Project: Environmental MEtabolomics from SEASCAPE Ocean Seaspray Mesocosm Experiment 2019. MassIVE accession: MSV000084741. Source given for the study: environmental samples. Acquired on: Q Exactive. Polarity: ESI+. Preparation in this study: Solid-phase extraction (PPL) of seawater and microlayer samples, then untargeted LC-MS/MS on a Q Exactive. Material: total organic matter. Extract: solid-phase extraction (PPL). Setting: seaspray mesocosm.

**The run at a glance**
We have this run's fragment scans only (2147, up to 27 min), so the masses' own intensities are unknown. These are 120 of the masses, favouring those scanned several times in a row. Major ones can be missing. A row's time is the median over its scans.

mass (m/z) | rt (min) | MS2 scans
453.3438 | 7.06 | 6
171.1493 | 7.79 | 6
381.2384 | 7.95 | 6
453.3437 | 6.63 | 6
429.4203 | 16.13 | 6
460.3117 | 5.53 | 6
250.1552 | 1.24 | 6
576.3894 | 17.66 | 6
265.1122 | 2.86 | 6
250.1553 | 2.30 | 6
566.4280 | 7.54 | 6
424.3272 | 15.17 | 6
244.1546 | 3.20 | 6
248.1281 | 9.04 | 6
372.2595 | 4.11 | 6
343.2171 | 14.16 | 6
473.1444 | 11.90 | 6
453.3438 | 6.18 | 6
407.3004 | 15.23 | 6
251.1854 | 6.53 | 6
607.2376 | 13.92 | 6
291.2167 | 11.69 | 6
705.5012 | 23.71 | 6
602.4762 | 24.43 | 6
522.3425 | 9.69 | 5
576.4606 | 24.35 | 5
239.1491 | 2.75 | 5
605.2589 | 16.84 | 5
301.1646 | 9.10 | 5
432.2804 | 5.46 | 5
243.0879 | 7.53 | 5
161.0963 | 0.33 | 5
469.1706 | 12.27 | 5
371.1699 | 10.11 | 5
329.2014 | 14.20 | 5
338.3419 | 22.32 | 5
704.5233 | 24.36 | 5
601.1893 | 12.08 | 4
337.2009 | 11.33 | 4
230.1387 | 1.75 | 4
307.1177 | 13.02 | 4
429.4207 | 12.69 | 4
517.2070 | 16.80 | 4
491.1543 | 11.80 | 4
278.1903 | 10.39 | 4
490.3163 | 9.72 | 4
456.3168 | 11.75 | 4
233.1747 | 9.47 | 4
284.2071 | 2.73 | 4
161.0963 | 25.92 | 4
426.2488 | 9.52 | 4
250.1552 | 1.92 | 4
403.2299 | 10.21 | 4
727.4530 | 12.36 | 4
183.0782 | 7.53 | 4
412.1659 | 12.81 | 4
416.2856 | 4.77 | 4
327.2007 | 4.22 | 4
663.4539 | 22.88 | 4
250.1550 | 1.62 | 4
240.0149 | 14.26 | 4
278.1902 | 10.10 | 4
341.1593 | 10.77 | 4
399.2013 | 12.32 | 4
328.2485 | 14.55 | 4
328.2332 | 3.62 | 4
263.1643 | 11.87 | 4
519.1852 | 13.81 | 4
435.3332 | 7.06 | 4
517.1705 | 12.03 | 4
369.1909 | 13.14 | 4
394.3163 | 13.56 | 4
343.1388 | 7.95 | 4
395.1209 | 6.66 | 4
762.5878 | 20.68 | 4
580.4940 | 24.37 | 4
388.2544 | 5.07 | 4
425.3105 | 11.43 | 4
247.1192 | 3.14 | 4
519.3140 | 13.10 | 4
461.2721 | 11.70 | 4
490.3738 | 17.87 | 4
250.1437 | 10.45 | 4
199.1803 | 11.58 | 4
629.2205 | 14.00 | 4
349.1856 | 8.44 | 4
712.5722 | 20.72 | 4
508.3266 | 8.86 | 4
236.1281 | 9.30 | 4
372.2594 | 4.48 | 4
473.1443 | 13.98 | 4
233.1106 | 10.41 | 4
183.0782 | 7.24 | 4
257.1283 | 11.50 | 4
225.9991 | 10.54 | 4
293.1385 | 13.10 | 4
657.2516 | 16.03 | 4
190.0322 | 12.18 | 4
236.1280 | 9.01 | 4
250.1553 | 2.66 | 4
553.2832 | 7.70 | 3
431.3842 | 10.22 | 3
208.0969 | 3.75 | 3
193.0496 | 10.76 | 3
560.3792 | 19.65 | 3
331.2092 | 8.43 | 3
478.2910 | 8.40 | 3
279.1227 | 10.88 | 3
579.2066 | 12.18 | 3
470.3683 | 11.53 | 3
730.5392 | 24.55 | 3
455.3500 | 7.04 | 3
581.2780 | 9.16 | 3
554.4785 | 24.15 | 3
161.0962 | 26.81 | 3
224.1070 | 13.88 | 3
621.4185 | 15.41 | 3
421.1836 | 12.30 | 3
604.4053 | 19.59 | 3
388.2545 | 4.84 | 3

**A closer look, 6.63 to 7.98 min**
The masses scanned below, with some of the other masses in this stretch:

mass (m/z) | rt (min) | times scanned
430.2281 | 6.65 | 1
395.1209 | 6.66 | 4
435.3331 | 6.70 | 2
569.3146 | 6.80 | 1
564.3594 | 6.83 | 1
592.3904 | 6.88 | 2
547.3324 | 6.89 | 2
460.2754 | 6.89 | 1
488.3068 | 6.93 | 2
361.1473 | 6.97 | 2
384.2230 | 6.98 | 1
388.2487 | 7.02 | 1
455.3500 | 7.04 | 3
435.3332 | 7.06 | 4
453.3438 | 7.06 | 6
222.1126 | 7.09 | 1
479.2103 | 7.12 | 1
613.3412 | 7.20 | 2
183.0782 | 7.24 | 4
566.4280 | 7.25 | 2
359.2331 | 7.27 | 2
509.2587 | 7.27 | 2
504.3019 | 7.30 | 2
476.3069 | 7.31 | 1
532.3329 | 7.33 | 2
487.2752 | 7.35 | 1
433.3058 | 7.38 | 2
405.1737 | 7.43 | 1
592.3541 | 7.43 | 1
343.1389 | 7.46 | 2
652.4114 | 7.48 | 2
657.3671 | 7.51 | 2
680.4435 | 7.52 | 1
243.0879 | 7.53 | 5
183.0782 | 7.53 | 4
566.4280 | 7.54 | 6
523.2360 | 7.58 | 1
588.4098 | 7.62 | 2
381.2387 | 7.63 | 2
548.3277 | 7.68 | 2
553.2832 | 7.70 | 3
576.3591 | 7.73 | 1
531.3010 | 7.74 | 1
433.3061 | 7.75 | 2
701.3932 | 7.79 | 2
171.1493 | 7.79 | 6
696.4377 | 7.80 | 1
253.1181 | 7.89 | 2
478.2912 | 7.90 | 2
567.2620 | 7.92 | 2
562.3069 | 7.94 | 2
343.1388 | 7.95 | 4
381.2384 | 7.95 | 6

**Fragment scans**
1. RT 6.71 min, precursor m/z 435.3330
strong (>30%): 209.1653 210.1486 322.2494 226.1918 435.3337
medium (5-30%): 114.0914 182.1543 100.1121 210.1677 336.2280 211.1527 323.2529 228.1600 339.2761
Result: C24H43N4O3+; most likely C24H42N4O3 as [M+H]+. No structure assigned.

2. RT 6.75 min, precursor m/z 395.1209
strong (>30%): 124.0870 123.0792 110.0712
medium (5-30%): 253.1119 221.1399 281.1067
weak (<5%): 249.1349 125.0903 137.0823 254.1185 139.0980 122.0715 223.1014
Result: Candidate ion formulas, none certain: C17H23N4O3S2+, score 0.53. Top candidate: [M+H]+ of C17H22N4O3S2. Fragments with one fitting formula: 124.0870 C6H10N3+, 110.0712 C5H8N3+. Often a marker: 110.0712 (histidine immonium); isomers are possible.

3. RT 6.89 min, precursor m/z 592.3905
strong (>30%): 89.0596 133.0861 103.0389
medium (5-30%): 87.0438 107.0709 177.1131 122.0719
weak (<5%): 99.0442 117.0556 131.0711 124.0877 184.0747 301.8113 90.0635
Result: C26H58NO13+; most likely C26H54O13 as [M+NH4]+. No structure assigned. Class: Organooxygen compounds.
Ranked candidates for C26H54O13 [M+NH4]+: CCOCCOCCOCCOCCOCCOCCOCCOCCOCCOCCOCCOCCO: 16%; OCCOCCOCCOCCOCCOCCCCOCCOCCOCCOCCOCCOCCO: 9%; something else: 75%

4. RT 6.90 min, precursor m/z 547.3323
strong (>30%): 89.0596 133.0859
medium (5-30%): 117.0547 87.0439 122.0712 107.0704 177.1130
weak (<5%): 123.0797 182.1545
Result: Likely dodecaethylene glycol, OCCOCCOCCOCCOCCOCCOCCOCCOCCOCCOCCOCCO (C24H50O13, [M+H]+). Class: Organooxygen compounds.
Ranked candidates for C24H50O13 [M+H]+: dodecaethylene glycol, OCCOCCOCCOCCOCCOCCOCCOCCOCCOCCOCCOCCO: 82%; something else: 18%

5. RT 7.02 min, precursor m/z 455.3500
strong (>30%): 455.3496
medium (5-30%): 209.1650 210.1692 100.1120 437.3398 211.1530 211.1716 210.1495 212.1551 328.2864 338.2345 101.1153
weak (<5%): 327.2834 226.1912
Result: Tentative composition C24H45N4O4+. The selected precursor is its M+2 isotope peak.

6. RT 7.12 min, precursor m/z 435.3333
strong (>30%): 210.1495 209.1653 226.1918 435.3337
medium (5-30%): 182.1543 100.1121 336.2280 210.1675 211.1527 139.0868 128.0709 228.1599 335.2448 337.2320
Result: C24H43N4O3+; most likely C24H42N4O3 as [M+H]+. No structure assigned.

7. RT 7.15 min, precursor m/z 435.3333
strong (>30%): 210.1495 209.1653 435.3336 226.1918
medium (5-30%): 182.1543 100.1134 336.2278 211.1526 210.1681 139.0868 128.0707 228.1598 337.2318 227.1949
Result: C24H43N4O3+; most likely C24H42N4O3 as [M+H]+. No structure assigned.

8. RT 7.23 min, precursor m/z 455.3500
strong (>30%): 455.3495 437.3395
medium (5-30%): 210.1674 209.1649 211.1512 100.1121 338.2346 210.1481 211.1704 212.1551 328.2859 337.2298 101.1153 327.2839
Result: Tentative composition C24H45N4O4+. The selected precursor is its M+2 isotope peak.

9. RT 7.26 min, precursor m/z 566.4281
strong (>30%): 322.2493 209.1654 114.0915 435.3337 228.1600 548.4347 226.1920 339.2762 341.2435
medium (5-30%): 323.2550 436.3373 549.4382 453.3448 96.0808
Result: Tentative composition C30H56N5O5+.
Ranked candidates for C30H55N5O5 [M+H]+: O=C1CCCCCNC(=O)CCCCCNC(=O)CCCCCNC(=O)CCCCCNC(=O)CCCCCN1: 11%; N#CCCCCCNC(=O)CCCCCNC(=O)CCCCCNC(=O)CCCCCNC(=O)CCCCCO (in silico): 7%; something else: 82%

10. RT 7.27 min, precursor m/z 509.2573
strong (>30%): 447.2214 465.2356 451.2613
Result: Ion formula C21H42NaO12+; adduct and structure open. Another ion of the same compound would help confirm this.

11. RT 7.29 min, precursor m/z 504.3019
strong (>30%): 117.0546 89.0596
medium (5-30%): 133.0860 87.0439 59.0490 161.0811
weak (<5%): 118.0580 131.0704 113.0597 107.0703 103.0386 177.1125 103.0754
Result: Likely COC(=O)COCCOCCOCCOCCOCCOCCOCCOCCOCCO (C21H42O12, [M+NH4]+). Class: Carboxylic acids and derivatives.
Ranked candidates for C21H42O12 [M+NH4]+: COC(=O)COCCOCCOCCOCCOCCOCCOCCOCCOCCO: 79%; something else: 21%

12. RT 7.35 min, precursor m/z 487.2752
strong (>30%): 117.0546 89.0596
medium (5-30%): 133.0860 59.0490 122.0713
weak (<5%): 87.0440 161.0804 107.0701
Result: Elutes with scan 11, and together they fit one molecule, C21H42O12, as [M+NH4]+ there and [M+H]+ here. Tentatively COC(=O)COCCOCCOCCOCCOCCOCCOCCOCCOCCO (C21H42O12, [M+H]+). Class: Carboxylic acids and derivatives.
Ranked candidates for C21H42O12 [M+H]+: COC(=O)COCCOCCOCCOCCOCCOCCOCCOCCOCCO: 63%; O=C(O)CCOCCOCCOCCOCCOCCOCCOCCOCCOCCO: 7%; something else: 30%

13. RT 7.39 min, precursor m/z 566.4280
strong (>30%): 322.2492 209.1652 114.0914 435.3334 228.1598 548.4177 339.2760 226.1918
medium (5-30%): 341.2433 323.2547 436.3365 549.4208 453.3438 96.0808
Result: Tentative composition C30H56N5O5+.
Ranked candidates for C30H55N5O5 [M+H]+: O=C1CCCCCNC(=O)CCCCCNC(=O)CCCCCNC(=O)CCCCCNC(=O)CCCCCN1: 11%; N#CCCCCCNC(=O)CCCCCNC(=O)CCCCCNC(=O)CCCCCNC(=O)CCCCCO (in silico): 7%; something else: 82%

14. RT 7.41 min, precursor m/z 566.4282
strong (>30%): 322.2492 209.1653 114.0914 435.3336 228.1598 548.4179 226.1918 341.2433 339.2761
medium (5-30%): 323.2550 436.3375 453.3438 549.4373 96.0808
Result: Tentative composition C30H56N5O5+.
Ranked candidates for C30H55N5O5 [M+H]+: O=C1CCCCCNC(=O)CCCCCNC(=O)CCCCCNC(=O)CCCCCNC(=O)CCCCCN1: 11%; N#CCCCCCNC(=O)CCCCCNC(=O)CCCCCNC(=O)CCCCCNC(=O)CCCCCO (in silico): 7%; something else: 82%

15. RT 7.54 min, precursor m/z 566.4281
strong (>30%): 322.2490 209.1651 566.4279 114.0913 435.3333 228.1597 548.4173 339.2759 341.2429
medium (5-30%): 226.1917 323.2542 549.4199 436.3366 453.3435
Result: Tentative composition C30H56N5O5+.
Ranked candidates for C30H55N5O5 [M+H]+: O=C1CCCCCNC(=O)CCCCCNC(=O)CCCCCNC(=O)CCCCCNC(=O)CCCCCN1: 11%; N#CCCCCCNC(=O)CCCCCNC(=O)CCCCCNC(=O)CCCCCNC(=O)CCCCCO (in silico): 7%; something else: 82%

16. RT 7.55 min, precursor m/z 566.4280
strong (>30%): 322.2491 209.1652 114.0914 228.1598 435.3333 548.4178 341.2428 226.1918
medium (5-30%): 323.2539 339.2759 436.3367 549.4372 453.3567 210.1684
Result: Tentative composition C30H56N5O5+.
Ranked candidates for C30H55N5O5 [M+H]+: O=C1CCCCCNC(=O)CCCCCNC(=O)CCCCCNC(=O)CCCCCNC(=O)CCCCCN1: 11%; N#CCCCCCNC(=O)CCCCCNC(=O)CCCCCNC(=O)CCCCCNC(=O)CCCCCO (in silico): 7%; something else: 82%

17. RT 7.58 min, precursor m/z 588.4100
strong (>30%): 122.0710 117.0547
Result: Tentatively O=C1CCCCCNC(=O)CCCCCNC(=O)CCCCCNC(=O)CCCCCNC(=O)CCCCCN1 (C30H55N5O5, [M+Na]+). Another ion of the same compound would help confirm this.

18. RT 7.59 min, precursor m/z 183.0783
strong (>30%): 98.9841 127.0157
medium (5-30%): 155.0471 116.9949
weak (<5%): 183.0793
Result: Triethyl phosphate, CCOP(=O)(OCC)OCC; C6H15O4P, [M+H]+. No standard was run. Class: Organic phosphoric acids and derivatives.
Ranked candidates for C6H15O4P [M+H]+: Triethyl phosphate, CCOP(=O)(OCC)OCC: 98%; something else: 2%

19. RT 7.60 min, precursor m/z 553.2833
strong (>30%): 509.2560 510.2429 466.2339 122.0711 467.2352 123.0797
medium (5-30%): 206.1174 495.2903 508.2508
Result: Tentative composition C23H46NaO13+. Another ion of the same compound would help confirm this.

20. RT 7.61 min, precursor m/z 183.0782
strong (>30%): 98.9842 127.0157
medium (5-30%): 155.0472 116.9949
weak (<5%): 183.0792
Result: Triethyl phosphate, CCOP(=O)(OCC)OCC; C6H15O4P, [M+H]+. No standard was run. Class: Organic phosphoric acids and derivatives.
Ranked candidates for C6H15O4P [M+H]+: Triethyl phosphate, CCOP(=O)(OCC)OCC: 98%; something else: 2%

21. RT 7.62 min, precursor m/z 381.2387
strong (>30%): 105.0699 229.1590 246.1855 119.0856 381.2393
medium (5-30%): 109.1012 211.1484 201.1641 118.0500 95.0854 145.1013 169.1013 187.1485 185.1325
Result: Level 4: C20H32N2O5 | [M+H]+.

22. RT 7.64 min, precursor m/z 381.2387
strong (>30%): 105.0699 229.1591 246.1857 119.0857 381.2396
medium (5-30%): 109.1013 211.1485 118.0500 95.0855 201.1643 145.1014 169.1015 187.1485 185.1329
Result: Ion C20H33N2O5+; neutral C20H32N2O5, RDBE 6; structure open.

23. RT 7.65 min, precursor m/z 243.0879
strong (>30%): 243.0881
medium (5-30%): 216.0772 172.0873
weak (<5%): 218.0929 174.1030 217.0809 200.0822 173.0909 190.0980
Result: [M+H]+ of lumichrome (C12H10N4O2); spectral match. c1c(C)c(C)cc2nc3[nH]c(=O)[nH]c(=O)c3nc12. Compound class: Pteridines and derivatives.

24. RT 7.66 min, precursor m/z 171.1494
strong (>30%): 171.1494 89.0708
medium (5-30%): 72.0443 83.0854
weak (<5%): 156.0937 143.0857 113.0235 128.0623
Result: C9H19N2O+; most likely C9H18N2O as [M+H]+. No structure assigned.
Ranked candidates for C9H18N2O [M+H]+: 3-Cyclohexyl-1,1-dimethylurea, CN(C)C(=O)NC1CCCCC1: 28%; something else: 72%

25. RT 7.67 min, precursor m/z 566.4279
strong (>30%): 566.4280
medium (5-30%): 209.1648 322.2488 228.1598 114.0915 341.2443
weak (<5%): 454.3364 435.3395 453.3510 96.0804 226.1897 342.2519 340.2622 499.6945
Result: Appears at about the same time as scan 17, and the two masses fit one molecule, C30H55N5O5, as [M+Na]+ there and [M+H]+ here. Tentatively O=C1CCCCCNC(=O)CCCCCNC(=O)CCCCCNC(=O)CCCCCNC(=O)CCCCCN1 (C30H55N5O5, [M+H]+). A better scan would help confirm this.
Ranked candidates for C30H55N5O5 [M+H]+: O=C1CCCCCNC(=O)CCCCCNC(=O)CCCCCNC(=O)CCCCCNC(=O)CCCCCN1: 53%; something else: 47%

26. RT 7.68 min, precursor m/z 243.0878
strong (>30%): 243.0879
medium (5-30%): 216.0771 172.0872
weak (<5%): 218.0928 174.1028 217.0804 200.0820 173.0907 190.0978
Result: [M+H]+ of lumichrome (C12H10N4O2); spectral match. Cc1cc2nc3[nH]c(=O)[nH]c(=O)c3nc2cc1C

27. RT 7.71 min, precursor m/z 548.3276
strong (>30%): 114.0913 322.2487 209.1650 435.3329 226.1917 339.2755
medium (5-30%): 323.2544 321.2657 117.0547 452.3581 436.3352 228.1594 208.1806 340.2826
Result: Tentative composition C23H50NO13+.

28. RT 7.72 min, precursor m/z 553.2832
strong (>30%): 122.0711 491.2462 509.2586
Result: C23H46NaO13+; most likely C23H46O13 as [M+Na]+. No structure assigned. Another ion of the same compound would help confirm this.

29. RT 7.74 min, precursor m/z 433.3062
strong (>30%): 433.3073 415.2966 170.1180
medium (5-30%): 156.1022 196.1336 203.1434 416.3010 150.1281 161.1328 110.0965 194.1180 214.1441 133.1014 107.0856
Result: Ion formula C25H41N2O4+; adduct and structure open.

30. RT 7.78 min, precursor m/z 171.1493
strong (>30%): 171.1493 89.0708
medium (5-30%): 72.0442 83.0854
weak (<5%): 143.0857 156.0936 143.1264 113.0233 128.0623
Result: C9H19N2O+; most likely C9H18N2O as [M+H]+. No structure assigned.
Ranked candidates for C9H18N2O [M+H]+: 3-Cyclohexyl-1,1-dimethylurea, CN(C)C(=O)NC1CCCCC1: 28%; something else: 72%

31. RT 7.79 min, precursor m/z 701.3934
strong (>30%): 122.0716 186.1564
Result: Likely HO-PEG15-OH, OCCOCCOCCOCCOCCOCCOCCOCCOCCOCCOCCOCCOCCOCCOCCO (C30H62O16, [M+Na]+). Class: Organooxygen compounds. Another ion of the same compound would help confirm this.

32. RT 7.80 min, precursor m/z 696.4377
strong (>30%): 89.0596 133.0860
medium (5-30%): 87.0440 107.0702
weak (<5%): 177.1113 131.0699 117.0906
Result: Appears at about the same time as scan 31, and the two masses fit one molecule, C30H62O16, as [M+Na]+ there and [M+NH4]+ here. Likely HO-PEG15-OH, OCCOCCOCCOCCOCCOCCOCCOCCOCCOCCOCCOCCOCCOCCOCCO (C30H62O16, [M+NH4]+). Class: Organooxygen compounds.
Ranked candidates for C30H62O16 [M+NH4]+: HO-PEG15-OH, OCCOCCOCCOCCOCCOCCOCCOCCOCCOCCOCCOCCOCCOCCOCCO: 89%; something else: 11%

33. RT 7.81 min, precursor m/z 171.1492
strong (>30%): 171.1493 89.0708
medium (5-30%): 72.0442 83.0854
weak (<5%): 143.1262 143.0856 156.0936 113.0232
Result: C9H19N2O+; most likely C9H18N2O as [M+H]+. No structure assigned.
Ranked candidates for C9H18N2O [M+H]+: 3-Cyclohexyl-1,1-dimethylurea, CN(C)C(=O)NC1CCCCC1: 28%; something else: 72%

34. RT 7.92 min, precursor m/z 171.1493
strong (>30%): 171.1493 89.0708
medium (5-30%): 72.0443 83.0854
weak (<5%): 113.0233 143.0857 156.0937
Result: C9H19N2O+; most likely C9H18N2O as [M+H]+. No structure assigned.
Ranked candidates for C9H18N2O [M+H]+: 3-Cyclohexyl-1,1-dimethylurea, CN(C)C(=O)NC1CCCCC1: 28%; something else: 72%

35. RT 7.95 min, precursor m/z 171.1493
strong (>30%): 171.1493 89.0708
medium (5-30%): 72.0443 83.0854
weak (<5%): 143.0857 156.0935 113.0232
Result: C9H19N2O+; most likely C9H18N2O as [M+H]+. No structure assigned.
Ranked candidates for C9H18N2O [M+H]+: 3-Cyclohexyl-1,1-dimethylurea, CN(C)C(=O)NC1CCCCC1: 28%; something else: 72%

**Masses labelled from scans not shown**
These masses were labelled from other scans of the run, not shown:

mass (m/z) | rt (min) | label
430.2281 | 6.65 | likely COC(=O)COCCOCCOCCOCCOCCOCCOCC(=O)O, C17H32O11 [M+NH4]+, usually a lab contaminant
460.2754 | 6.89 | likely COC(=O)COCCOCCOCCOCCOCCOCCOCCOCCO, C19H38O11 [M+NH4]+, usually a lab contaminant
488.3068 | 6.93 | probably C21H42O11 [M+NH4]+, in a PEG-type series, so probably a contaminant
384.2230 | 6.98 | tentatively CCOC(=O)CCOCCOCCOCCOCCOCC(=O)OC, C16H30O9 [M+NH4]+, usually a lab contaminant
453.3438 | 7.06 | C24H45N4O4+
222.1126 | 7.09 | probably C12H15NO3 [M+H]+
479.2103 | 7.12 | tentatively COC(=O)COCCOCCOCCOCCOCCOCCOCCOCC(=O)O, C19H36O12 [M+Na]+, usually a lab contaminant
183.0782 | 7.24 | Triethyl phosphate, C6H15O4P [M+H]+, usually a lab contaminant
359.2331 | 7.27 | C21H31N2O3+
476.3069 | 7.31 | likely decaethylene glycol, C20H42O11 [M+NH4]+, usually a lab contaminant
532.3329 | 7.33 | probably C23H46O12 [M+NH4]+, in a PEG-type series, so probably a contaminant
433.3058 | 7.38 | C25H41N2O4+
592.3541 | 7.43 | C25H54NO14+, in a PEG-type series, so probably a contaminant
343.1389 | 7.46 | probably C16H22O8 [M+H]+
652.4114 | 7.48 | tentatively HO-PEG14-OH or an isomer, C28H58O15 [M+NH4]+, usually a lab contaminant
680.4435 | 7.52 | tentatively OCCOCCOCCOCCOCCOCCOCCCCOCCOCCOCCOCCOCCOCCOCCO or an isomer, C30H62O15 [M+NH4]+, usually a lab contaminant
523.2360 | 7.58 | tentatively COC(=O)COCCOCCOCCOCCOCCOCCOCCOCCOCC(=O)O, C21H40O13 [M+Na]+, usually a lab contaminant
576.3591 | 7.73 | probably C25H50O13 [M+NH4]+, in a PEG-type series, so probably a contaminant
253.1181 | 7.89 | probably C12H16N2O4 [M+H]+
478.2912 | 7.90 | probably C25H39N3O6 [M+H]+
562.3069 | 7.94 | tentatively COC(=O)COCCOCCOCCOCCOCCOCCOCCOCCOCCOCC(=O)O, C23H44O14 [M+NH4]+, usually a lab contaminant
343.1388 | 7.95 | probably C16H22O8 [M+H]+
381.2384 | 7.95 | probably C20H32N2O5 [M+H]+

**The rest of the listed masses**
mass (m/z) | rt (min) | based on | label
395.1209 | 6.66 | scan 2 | unknown
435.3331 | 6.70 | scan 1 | probably C24H42N4O3 [M+H]+
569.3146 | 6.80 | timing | probably [M+Na]+ of the molecule that gives 547.3324 (likely dodecaethylene glycol), usually a lab contaminant
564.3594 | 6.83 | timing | probably [M+NH4]+ of the molecule that gives 547.3324 (likely dodecaethylene glycol), usually a lab contaminant
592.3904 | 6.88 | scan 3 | probably C26H54O13 [M+NH4]+, in a PEG-type series, so probably a contaminant
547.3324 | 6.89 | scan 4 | likely dodecaethylene glycol, C24H50O13 [M+H]+, usually a lab contaminant
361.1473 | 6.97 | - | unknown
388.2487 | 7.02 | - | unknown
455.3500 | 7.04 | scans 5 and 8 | perhaps an isotope peak of C24H45N4O4+
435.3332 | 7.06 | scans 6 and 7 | probably C24H42N4O3 [M+H]+
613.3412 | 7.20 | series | likely an ethoxylated polymer, in a series 44.026 Da apart in neutral mass
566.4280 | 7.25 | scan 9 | tentatively C30H56N5O5+
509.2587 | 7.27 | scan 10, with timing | probably [M+Na]+ of the molecule that gives 504.3019 (likely COC(=O)COCCOCCOCCOCCOCCOCCOCCOCCOCCO), usually a lab contaminant
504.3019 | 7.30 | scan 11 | likely COC(=O)COCCOCCOCCOCCOCCOCCOCCOCCOCCO, C21H42O12 [M+NH4]+, usually a lab contaminant
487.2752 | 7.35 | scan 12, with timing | probably [M+H]+ of the molecule that gives 504.3019 (likely COC(=O)COCCOCCOCCOCCOCCOCCOCCOCCOCCO), usually a lab contaminant
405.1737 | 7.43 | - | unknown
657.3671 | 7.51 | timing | probably [M+Na]+ of the molecule that gives 652.4114 (tentatively HO-PEG14-OH or an isomer), usually a lab contaminant
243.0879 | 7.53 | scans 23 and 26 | putatively lumichrome, C12H10N4O2 [M+H]+
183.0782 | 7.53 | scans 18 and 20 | Triethyl phosphate, C6H15O4P [M+H]+, usually a lab contaminant
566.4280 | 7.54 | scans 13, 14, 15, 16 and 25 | tentatively O=C1CCCCCNC(=O)CCCCCNC(=O)CCCCCNC(=O)CCCCCNC(=O)CCCCCN1, C30H55N5O5 [M+H]+, usually a lab contaminant
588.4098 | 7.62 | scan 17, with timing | probably [M+Na]+ of the molecule that gives 566.4280 (C30H55N5O5), usually a lab contaminant
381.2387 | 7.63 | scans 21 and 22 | probably C20H32N2O5 [M+H]+
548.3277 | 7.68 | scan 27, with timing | probably [M+NH4]+ of the molecule that gives 553.2832 (C23H46O13), in a PEG-type series, so probably a contaminant
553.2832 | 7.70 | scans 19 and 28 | probably C23H46O13 [M+Na]+, in a PEG-type series, so probably a contaminant
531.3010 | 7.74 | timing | probably [M+H]+ of the molecule that gives 553.2832 (C23H46O13), in a PEG-type series, so probably a contaminant
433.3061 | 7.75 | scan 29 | C25H41N2O4+
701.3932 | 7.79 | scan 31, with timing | probably [M+Na]+ of the molecule that gives 696.4377 (likely HO-PEG15-OH), usually a lab contaminant
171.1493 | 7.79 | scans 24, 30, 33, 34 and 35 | probably C9H18N2O [M+H]+
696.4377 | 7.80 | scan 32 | likely HO-PEG15-OH, C30H62O16 [M+NH4]+, usually a lab contaminant
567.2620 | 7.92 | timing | probably [M+Na]+ of the molecule that gives 562.3069 (tentatively COC(=O)COCCOCCOCCOCCOCCOCCOCCOCCOCCOCC(=O)O), usually a lab contaminant

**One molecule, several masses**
- At 6.89 min, 3 masses probably come from one molecule, likely dodecaethylene glycol (C24H50O13), usually a lab contaminant: 547.3324 [M+H]+, 569.3146 [M+Na]+ and 564.3594 [M+NH4]+.
- At 7.30 min, 3 masses probably come from one molecule, likely COC(=O)COCCOCCOCCOCCOCCOCCOCCOCCOCCO (C21H42O12), usually a lab contaminant: 504.3019 [M+NH4]+, 487.2752 [M+H]+ and 509.2587 [M+Na]+.
- At 7.48 min, 2 masses probably come from one molecule, tentatively HO-PEG14-OH or an isomer (C28H58O15), usually a lab contaminant: 652.4114 [M+NH4]+ and 657.3671 [M+Na]+.
- At 7.54 min, 2 masses probably come from one molecule, tentatively O=C1CCCCCNC(=O)CCCCCNC(=O)CCCCCNC(=O)CCCCCNC(=O)CCCCCN1 (C30H55N5O5), usually a lab contaminant: 566.4280 [M+H]+ and 588.4098 [M+Na]+.
- At 7.70 min, 3 masses probably come from one molecule, C23H46O13, in a PEG-type series, so probably a contaminant: 553.2832 [M+Na]+, 531.3010 [M+H]+ and 548.3277 [M+NH4]+.
- At 7.80 min, 2 masses probably come from one molecule, likely HO-PEG15-OH (C30H62O16), usually a lab contaminant: 696.4377 [M+NH4]+ and 701.3932 [M+Na]+.
- At 7.94 min, 2 masses probably come from one molecule, tentatively COC(=O)COCCOCCOCCOCCOCCOCCOCCOCCOCCOCC(=O)O (C23H44O14), usually a lab contaminant: 562.3069 [M+NH4]+ and 567.2620 [M+Na]+.